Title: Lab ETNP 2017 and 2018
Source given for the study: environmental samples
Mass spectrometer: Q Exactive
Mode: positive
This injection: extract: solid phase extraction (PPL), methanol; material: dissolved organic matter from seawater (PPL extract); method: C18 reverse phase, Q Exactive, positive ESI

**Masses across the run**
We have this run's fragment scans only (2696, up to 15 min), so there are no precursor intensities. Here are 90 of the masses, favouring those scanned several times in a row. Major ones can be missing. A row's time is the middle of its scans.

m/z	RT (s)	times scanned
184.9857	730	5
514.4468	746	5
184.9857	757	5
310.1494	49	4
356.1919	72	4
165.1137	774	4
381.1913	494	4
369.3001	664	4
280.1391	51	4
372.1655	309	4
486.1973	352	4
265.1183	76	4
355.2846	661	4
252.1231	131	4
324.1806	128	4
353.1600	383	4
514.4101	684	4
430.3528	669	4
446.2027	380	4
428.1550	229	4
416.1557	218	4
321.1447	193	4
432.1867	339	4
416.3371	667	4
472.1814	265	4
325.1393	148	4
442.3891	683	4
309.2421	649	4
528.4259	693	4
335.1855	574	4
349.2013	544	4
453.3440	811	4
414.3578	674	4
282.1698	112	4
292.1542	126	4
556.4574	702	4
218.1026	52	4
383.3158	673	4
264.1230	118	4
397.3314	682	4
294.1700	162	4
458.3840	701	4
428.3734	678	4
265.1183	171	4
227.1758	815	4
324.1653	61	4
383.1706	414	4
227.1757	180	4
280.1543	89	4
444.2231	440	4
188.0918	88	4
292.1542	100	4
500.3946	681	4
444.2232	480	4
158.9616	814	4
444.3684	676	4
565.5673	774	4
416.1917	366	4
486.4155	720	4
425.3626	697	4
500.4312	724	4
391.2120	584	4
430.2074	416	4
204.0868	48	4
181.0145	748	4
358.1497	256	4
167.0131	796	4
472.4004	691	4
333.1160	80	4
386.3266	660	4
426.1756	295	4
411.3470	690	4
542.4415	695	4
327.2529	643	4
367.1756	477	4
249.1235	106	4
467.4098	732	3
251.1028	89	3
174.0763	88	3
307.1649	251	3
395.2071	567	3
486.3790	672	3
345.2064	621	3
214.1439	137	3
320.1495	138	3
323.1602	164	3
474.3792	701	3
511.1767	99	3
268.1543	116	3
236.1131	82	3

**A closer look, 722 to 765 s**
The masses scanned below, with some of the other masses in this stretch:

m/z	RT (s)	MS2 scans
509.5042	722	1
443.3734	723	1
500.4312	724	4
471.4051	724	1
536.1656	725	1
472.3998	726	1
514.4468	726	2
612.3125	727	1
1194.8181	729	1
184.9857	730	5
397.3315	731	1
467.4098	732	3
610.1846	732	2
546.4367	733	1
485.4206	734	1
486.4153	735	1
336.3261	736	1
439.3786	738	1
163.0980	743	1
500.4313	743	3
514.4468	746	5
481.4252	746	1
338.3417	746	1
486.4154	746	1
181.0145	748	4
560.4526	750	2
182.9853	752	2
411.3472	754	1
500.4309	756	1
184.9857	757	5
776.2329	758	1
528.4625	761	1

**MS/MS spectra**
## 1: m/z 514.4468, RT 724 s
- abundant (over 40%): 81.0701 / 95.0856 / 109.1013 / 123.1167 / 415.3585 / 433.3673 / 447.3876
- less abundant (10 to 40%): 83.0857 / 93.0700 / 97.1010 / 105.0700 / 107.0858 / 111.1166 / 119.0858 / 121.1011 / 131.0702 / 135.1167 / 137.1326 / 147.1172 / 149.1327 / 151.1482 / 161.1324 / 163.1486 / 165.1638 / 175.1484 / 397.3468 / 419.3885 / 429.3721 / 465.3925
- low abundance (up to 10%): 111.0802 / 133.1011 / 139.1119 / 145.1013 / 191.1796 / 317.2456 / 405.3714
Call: Composition C30H60NO5+; not identified further. (p = 1.00).
Annotated peaks: 81.0701: C6H9+; 83.0857: C6H11+; 93.0700: C7H9+; 95.0856: C7H11+; 97.1010: C7H13+; 105.0700: C8H9+; 107.0858: C8H11+; 109.1013: C8H13+; 111.0802: C7H11O+; 111.1166: C8H15+; 119.0858: C9H11+; 121.1011: C9H13+; 123.1167: C9H15+; 131.0702: C6H11O3+; 133.1011: C10H13+; 135.1167: C10H15+; 137.1326: C10H17+; 139.1119: C9H15O+; 145.1013: C11H13+; 147.1172: C11H15+; 149.1327: C11H17+; 151.1482: C11H19+; 161.1324: C12H17+; 163.1486: C12H19+; 165.1638: C12H21+; 175.1484: C13H19+; 191.1796: C14H23+; 397.3468: C28H45O+; 405.3714: C27H49O2+; 415.3585: C28H47O2+; 419.3885: C28H51O2+; 429.3721: C29H49O2+; 433.3673: C28H49O3+; 465.3925: C29H53O4+

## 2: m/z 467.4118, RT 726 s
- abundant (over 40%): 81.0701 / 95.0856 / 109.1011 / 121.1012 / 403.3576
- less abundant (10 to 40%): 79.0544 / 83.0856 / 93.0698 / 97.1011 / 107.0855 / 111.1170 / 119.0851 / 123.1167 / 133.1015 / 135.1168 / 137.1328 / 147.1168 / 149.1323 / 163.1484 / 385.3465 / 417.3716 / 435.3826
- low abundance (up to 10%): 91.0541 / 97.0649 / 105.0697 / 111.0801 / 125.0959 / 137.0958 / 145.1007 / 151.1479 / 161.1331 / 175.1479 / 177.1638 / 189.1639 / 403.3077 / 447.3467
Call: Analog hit: MG 24:1 | [M+H]+ | delta +26.0157 | +C2H2. Ion C29H55O4+, neutral C29H54O4. The scaffold is a hypothesis.
Annotated peaks: 79.0544: C6H7+; 81.0701: C6H9+; 83.0856: C6H11+; 93.0698: C7H9+; 95.0856: C7H11+; 97.0649: C6H9O+; 97.1011: C7H13+; 105.0697: C8H9+; 107.0855: C8H11+; 109.1011: C8H13+; 111.0801: C7H11O+; 111.1170: C8H15+; 119.0851: C9H11+; 121.1012: C9H13+; 123.1167: C9H15+; 125.0959: C8H13O+; 133.1015: C10H13+; 135.1168: C10H15+; 137.0958: C9H13O+; 137.1328: C10H17+; 145.1007: C11H13+; 147.1168: C11H15+; 149.1323: C11H17+; 151.1479: C11H19+; 161.1331: C12H17+; 163.1484: C12H19+; 175.1479: C13H19+; 177.1638: C13H21+; 189.1639: C14H21+

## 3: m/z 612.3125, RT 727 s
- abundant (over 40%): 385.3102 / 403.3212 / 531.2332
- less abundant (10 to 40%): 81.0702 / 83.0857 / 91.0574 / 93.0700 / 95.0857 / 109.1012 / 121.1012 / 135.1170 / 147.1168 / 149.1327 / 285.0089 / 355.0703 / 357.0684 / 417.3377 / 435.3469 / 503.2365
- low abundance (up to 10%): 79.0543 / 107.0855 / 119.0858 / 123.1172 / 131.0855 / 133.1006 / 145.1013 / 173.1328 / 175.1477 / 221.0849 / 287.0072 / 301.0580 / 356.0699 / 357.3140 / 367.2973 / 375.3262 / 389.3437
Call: Small ions: 173.1328 C13H17+, 149.1327 C11H17+, 147.1168 C11H15+, 145.1013 C11H13+, 135.1170 C10H15+, 133.1006 C10H13+, 131.0855 C10H11+, 123.1172 C9H15+, 121.1012 C9H13+, 119.0858 C9H11+, 109.1012 C8H13+, 107.0855 C8H11+, 95.0857 C7H11+, 93.0700 C7H9+, 83.0857 C6H11+, 81.0702 C6H9+, 79.0543 C6H7+. Candidate ion formulas, none certain: C29H46N3O11+, score 0.12.

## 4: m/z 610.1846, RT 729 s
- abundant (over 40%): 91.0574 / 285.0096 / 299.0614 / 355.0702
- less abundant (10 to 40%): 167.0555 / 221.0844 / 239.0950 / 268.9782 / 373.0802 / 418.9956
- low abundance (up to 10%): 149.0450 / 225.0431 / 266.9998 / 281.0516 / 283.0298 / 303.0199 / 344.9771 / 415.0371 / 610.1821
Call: Reads as siloxane background ion. (p = 0.95)

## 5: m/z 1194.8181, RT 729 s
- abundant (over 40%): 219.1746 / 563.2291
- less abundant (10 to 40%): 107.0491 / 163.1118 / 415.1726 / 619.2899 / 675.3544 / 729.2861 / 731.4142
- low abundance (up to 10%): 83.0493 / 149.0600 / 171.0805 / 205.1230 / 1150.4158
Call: [M+NH4]+ of C73H108O12, probably Antioxidant 1010, CC(C)(C)c1cc(CCC(=O)OCC(COC(=O)CCc2cc(C(C)(C)C)c(O)c(C(C)(C)C)c2)(COC(=O)CCc2cc(C(C)(C)C)c(O)c(C(C)(C)C)c2)COC(=O)CCc2cc(C(C)(C)C)c(O)c(C(C)(C)C)c2)cc(C(C)(C)C)c1O. (p = 0.85).
Structure candidates for C73H108O12 [M+NH4]+, most likely first: 0.85 Antioxidant 1010, CC(C)(C)c1cc(CCC(=O)OCC(COC(=O)CCc2cc(C(C)(C)C)c(O)c(C(C)(C)C)c2)(COC(=O)CCc2cc(C(C)(C)C)c(O)c(C(C)(C)C)c2)COC(=O)CCc2cc(C(C)(C)C)c(O)c(C(C)(C)C)c2)cc(C(C)(C)C)c1O; 0.15 something else
Annotated peaks: 83.0493: C5H7O+; 107.0491: C7H7O+ hydroxybenzyl; 149.0600: C9H9O2+; 163.1118: C11H15O+; 205.1230: C13H17O2+; 219.1746: C15H23O+ (piece *Cc1cc(C(C)(C)C)c(O)c(C(C)(C)C)c1); 675.3544: C40H51O9+; 731.4142: C44H59O9+

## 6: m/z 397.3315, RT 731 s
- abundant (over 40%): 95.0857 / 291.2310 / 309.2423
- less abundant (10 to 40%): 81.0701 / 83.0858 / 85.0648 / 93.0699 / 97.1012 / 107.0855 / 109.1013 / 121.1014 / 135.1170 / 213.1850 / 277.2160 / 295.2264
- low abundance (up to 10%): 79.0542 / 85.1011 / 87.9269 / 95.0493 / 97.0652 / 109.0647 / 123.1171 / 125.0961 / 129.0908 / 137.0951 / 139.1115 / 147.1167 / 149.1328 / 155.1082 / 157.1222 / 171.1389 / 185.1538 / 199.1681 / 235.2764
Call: Composition C24H45O4+; not identified further. (p = 0.93).
Annotated peaks: 79.0542: C6H7+; 81.0701: C6H9+; 83.0858: C6H11+; 85.0648: C5H9O+; 85.1011: C6H13+; 93.0699: C7H9+; 95.0493: C6H7O+; 95.0857: C7H11+; 97.0652: C6H9O+; 97.1012: C7H13+; 107.0855: C8H11+; 109.0647: C7H9O+; 109.1013: C8H13+; 121.1014: C9H13+; 123.1171: C9H15+; 125.0961: C8H13O+; 129.0908: C7H13O2+; 135.1170: C10H15+; 137.0951: C9H13O+; 139.1115: C9H15O+; 147.1167: C11H15+; 149.1328: C11H17+; 157.1222: C9H17O2+; 171.1389: C10H19O2+; 185.1538: C11H21O2+; 213.1850: C13H25O2+; 295.2264: C18H31O3+; 309.2423: C19H33O3+

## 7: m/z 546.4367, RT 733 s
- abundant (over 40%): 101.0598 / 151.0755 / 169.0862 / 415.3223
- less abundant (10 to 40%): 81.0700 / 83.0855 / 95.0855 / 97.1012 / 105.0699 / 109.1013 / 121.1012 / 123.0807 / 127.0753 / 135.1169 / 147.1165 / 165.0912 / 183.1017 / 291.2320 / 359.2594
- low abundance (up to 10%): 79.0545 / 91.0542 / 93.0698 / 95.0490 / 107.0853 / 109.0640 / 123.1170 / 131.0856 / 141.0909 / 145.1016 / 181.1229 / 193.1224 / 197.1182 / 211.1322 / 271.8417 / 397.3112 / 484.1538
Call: Ion C30H60NO7+, likely [M+NH4]+ of C30H56O7; structure open. (p = 0.85).
Annotated peaks: 79.0545: C6H7+; 81.0700: C6H9+; 83.0855: C6H11+; 91.0542: C7H7+; 93.0698: C7H9+; 95.0490: C6H7O+; 95.0855: C7H11+; 97.1012: C7H13+; 101.0598: C5H9O2+; 105.0699: C8H9+; 107.0853: C8H11+; 109.0640: C7H9O+; 109.1013: C8H13+; 121.1012: C9H13+; 123.0807: C8H11O+; 123.1170: C9H15+; 127.0753: C7H11O2+; 131.0856: C10H11+; 135.1169: C10H15+; 141.0909: C8H13O2+; 145.1016: C11H13+; 147.1165: C11H15+; 151.0755: C9H11O2+; 165.0912: C10H13O2+; 169.0862: C9H13O3+; 181.1229: C11H17O2+; 183.1017: C10H15O3+; 193.1224: C12H17O2+; 211.1322: C12H19O3+; 291.2320: C19H31O2+; 415.3223: C27H43O3+

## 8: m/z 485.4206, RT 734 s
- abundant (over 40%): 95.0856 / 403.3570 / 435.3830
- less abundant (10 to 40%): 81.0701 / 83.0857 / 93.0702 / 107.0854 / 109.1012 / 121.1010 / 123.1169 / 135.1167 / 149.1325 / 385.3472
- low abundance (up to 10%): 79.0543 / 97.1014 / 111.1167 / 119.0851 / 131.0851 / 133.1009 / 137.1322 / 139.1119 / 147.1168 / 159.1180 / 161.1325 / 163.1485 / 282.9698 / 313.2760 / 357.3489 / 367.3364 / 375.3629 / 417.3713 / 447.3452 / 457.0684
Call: Ion C29H57O5+, likely [M+H]+ of C29H56O5; structure open. (p = 0.86).
Annotated peaks: 81.0701: C6H9+; 83.0857: C6H11+; 93.0702: C7H9+; 95.0856: C7H11+; 97.1014: C7H13+; 107.0854: C8H11+; 109.1012: C8H13+; 121.1010: C9H13+; 123.1169: C9H15+; 135.1167: C10H15+; 149.1325: C11H17+; 385.3472: C27H45O+; 403.3570: C27H47O2+; 435.3830: C28H51O3+

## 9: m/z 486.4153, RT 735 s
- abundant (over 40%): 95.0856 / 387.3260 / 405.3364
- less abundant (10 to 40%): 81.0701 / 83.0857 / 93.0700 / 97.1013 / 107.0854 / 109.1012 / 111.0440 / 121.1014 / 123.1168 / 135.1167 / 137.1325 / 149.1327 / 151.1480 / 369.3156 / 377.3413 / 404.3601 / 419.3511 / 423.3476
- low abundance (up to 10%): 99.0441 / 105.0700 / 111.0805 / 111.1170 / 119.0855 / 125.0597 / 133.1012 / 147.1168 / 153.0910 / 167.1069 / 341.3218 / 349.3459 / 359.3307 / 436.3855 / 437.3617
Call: Composition C28H56NO5+; not identified further. (p = 1.00).
Annotated peaks: 81.0701: C6H9+; 83.0857: C6H11+; 93.0700: C7H9+; 95.0856: C7H11+; 97.1013: C7H13+; 99.0441: C5H7O2+; 105.0700: C8H9+; 107.0854: C8H11+; 109.1012: C8H13+; 111.0440: C6H7O2+; 111.0805: C7H11O+; 111.1170: C8H15+; 119.0855: C9H11+; 121.1014: C9H13+; 123.1168: C9H15+; 125.0597: C7H9O2+; 133.1012: C10H13+; 135.1167: C10H15+; 137.1325: C10H17+; 147.1168: C11H15+; 149.1327: C11H17+; 151.1480: C11H19+; 153.0910: C9H13O2+; 167.1069: C10H15O2+; 349.3459: C24H45O+; 359.3307: C25H43O+; 369.3156: C26H41O+; 377.3413: C25H45O2+; 387.3260: C26H43O2+; 405.3364: C26H45O3+; 419.3511: C27H47O3+; 423.3476: C26H47O4+; 437.3617: C27H49O4+

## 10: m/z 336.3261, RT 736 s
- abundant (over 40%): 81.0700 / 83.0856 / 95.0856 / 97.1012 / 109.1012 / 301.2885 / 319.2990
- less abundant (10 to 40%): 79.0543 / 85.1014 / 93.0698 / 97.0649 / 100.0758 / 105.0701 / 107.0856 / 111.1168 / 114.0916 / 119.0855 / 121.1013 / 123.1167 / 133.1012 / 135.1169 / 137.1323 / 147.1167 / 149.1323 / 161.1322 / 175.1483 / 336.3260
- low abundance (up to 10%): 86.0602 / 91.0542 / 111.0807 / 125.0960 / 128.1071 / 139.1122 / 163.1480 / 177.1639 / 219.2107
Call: Ion C22H42NO+, likely [M+H]+ of C22H41NO; structure open. (p = 0.95).
Annotated peaks: 79.0543: C6H7+; 81.0700: C6H9+; 83.0856: C6H11+; 85.1014: C6H13+; 86.0602: C4H8NO+; 91.0542: C7H7+; 93.0698: C7H9+; 95.0856: C7H11+; 97.0649: C6H9O+; 97.1012: C7H13+; 100.0758: C5H10NO+; 105.0701: C8H9+; 107.0856: C8H11+; 109.1012: C8H13+; 111.0807: C7H11O+; 111.1168: C8H15+; 114.0916: C6H12NO+; 119.0855: C9H11+; 121.1013: C9H13+; 123.1167: C9H15+; 125.0960: C8H13O+; 128.1071: C7H14NO+; 133.1012: C10H13+; 135.1169: C10H15+; 137.1323: C10H17+; 139.1122: C9H15O+; 147.1167: C11H15+; 149.1323: C11H17+; 161.1322: C12H17+; 163.1480: C12H19+; 175.1483: C13H19+; 177.1639: C13H21+; 219.2107: C16H27+; 301.2885: C22H37+; 319.2990: C22H39O+; 336.3260: C22H42NO+ (precursor)

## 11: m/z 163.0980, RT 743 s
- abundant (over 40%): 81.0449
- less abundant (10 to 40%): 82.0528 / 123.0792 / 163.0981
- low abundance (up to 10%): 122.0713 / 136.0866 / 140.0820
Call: Composition C8H11N4+; not identified further. (p = 1.00).
Annotated peaks: 81.0449: C4H5N2+; 122.0713: C6H8N3+; 123.0792: C6H9N3+•; 163.0981: C8H11N4+ (precursor)

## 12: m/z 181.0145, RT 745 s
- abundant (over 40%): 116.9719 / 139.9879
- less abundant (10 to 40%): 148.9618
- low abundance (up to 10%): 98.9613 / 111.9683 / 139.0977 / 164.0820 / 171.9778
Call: Reads as inorganic or metal-containing ion. (p = 0.80)

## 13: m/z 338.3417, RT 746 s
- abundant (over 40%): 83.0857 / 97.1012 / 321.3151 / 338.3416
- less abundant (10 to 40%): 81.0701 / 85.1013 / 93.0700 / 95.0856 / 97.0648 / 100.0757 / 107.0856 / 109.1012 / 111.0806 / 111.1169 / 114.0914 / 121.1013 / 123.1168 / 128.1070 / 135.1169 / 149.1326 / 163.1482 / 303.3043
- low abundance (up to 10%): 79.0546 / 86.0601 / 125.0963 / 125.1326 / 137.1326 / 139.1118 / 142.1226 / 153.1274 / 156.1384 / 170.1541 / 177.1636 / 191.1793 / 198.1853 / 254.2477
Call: Ion C22H44NO+, likely [M+H]+ of C22H43NO; structure open. (p = 0.97). Class: Fatty Acyls.
Annotated peaks: 79.0546: C6H7+; 81.0701: C6H9+; 83.0857: C6H11+; 85.1013: C6H13+; 86.0601: C4H8NO+; 93.0700: C7H9+; 95.0856: C7H11+; 97.0648: C6H9O+; 97.1012: C7H13+; 100.0757: C5H10NO+; 107.0856: C8H11+; 109.1012: C8H13+; 111.0806: C7H11O+; 111.1169: C8H15+; 114.0914: C6H12NO+; 121.1013: C9H13+; 123.1168: C9H15+; 125.0963: C8H13O+; 125.1326: C9H17+; 128.1070: C7H14NO+; 135.1169: C10H15+; 137.1326: C10H17+; 139.1118: C9H15O+; 142.1226: C8H16NO+; 149.1326: C11H17+; 153.1274: C10H17O+; 156.1384: C9H18NO+; 163.1482: C12H19+; 170.1541: C10H20NO+; 177.1636: C13H21+; 198.1853: C12H24NO+; 254.2477: C16H32NO+; 303.3043: C22H39+; 321.3151: C22H41O+; 338.3416: C22H44NO+ (precursor)

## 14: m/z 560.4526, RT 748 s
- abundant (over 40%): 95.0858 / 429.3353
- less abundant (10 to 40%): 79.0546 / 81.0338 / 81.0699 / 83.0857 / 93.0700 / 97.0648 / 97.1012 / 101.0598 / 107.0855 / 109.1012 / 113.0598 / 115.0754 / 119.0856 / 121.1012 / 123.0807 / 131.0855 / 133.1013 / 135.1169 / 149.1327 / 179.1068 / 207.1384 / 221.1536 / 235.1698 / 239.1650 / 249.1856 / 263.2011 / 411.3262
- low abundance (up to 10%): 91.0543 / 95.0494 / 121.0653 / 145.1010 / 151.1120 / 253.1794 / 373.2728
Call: Candidate ion formulas, none certain: C31H62NO7+, score 0.89. Assuming C31H62NO7+: peaks explained: 429.3353 C28H45O3+, 263.2011 C17H27O2+, 253.1794 C15H25O3+, 249.1856 C16H25O2+, 239.1650 C14H23O3+, 235.1698 C15H23O2+, 221.1536 C14H21O2+, 207.1384 C13H19O2+, 179.1068 C11H15O2+, 151.1120 C10H15O+, 149.1327 C11H17+, 145.1010 C11H13+, 135.1169 C10H15+, 133.1013 C10H13+, 131.0855 C10H11+, 123.0807 C8H11O+, 121.1012 C9H13+, 121.0653 C8H9O+, 119.0856 C9H11+, 115.0754 C6H11O2+, 113.0598 C6H9O2+, 109.1012 C8H13+, 107.0855 C8H11+, 101.0598 C5H9O2+, 97.1012 C7H13+, 97.0648 C6H9O+, 95.0858 C7H11+, 95.0494 C6H7O+, 93.0700 C7H9+, 91.0543 C7H7+, 83.0857 C6H11+, 81.0699 C6H9+, 81.0338 C5H5O+, 79.0546 C6H7+.

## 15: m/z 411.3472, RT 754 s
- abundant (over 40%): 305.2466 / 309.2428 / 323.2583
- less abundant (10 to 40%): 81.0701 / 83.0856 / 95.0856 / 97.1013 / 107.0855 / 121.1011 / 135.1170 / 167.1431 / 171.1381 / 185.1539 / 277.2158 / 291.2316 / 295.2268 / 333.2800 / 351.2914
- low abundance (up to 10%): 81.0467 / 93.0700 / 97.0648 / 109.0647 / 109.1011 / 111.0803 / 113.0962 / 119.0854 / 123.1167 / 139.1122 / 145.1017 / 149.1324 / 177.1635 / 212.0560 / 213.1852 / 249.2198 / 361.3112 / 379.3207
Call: Tentative composition C25H47O4+. (p = 0.56).
Annotated peaks: 81.0701: C6H9+; 83.0856: C6H11+; 93.0700: C7H9+; 95.0856: C7H11+; 97.0648: C6H9O+; 97.1013: C7H13+; 107.0855: C8H11+; 109.0647: C7H9O+; 109.1011: C8H13+; 111.0803: C7H11O+; 113.0962: C7H13O+; 119.0854: C9H11+; 121.1011: C9H13+; 123.1167: C9H15+; 135.1170: C10H15+; 139.1122: C9H15O+; 145.1017: C11H13+; 149.1324: C11H17+; 167.1431: C11H19O+; 171.1381: C10H19O2+; 177.1635: C13H21+; 185.1539: C11H21O2+; 213.1852: C13H25O2+; 295.2268: C18H31O3+; 309.2428: C19H33O3+; 323.2583: C20H35O3+; 333.2800: C22H37O2+; 361.3112: C24H41O2+; 379.3207: C24H43O3+

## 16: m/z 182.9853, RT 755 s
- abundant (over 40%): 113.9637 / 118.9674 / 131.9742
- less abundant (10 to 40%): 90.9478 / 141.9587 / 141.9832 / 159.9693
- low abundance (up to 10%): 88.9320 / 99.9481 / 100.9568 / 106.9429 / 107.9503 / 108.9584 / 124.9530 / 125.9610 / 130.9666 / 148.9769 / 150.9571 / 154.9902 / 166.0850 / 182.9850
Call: Probably not a sample metabolite as such: iron adduct ion, FeC5H7N2O2+. (p = 0.91)

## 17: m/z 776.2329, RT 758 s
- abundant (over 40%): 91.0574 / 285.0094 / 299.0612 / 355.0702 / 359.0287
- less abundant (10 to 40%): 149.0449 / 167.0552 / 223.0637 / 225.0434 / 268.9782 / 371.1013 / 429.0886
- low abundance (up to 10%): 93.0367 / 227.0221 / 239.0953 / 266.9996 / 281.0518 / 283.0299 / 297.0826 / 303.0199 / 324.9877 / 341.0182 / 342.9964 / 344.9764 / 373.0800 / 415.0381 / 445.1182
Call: Reads as siloxane background ion. (p = 0.95)

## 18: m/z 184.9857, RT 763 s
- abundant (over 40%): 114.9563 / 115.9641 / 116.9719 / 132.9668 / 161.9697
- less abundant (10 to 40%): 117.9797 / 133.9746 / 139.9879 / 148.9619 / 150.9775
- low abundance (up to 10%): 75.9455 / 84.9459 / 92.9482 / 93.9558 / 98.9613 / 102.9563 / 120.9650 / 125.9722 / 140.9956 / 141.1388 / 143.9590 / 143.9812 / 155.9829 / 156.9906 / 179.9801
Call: Reads as inorganic or metal-containing ion. (p = 0.80)

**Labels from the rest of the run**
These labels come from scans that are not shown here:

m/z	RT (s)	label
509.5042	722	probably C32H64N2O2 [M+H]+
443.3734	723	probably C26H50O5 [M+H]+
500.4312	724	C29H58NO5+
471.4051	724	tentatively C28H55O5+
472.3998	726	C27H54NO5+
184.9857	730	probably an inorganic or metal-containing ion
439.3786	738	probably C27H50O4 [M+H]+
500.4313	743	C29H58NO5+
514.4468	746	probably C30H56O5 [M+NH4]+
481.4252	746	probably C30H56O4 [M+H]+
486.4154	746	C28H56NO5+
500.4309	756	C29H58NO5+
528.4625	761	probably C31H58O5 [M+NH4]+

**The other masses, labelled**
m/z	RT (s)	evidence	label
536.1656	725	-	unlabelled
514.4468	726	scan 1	C30H60NO5+
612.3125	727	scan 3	unlabelled
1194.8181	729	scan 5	likely Antioxidant 1010, C73H108O12 [M+NH4]+, usually a lab contaminant
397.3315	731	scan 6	C24H45O4+
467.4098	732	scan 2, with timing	probably [M+H-H2O]+ of the molecule that gives 485.4206 (C29H56O5)
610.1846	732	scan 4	probably a siloxane background ion
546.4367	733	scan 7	probably C30H56O7 [M+NH4]+
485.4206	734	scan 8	probably C29H56O5 [M+H]+
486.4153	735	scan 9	C28H56NO5+
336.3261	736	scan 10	probably C22H41NO [M+H]+
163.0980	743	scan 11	C8H11N4+
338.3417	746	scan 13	probably C22H43NO [M+H]+
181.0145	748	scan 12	probably an inorganic or metal-containing ion
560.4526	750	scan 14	unlabelled
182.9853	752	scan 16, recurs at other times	probably an iron adduct ion (perhaps background, or a peak's tail)
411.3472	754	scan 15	tentatively C25H47O4+
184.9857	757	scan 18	probably an inorganic or metal-containing ion
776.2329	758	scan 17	probably a siloxane background ion

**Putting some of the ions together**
- At 734 s, 2 masses probably come from one molecule, C29H56O5: 485.4206 [M+H]+ and 467.4098 [M+H-H2O]+.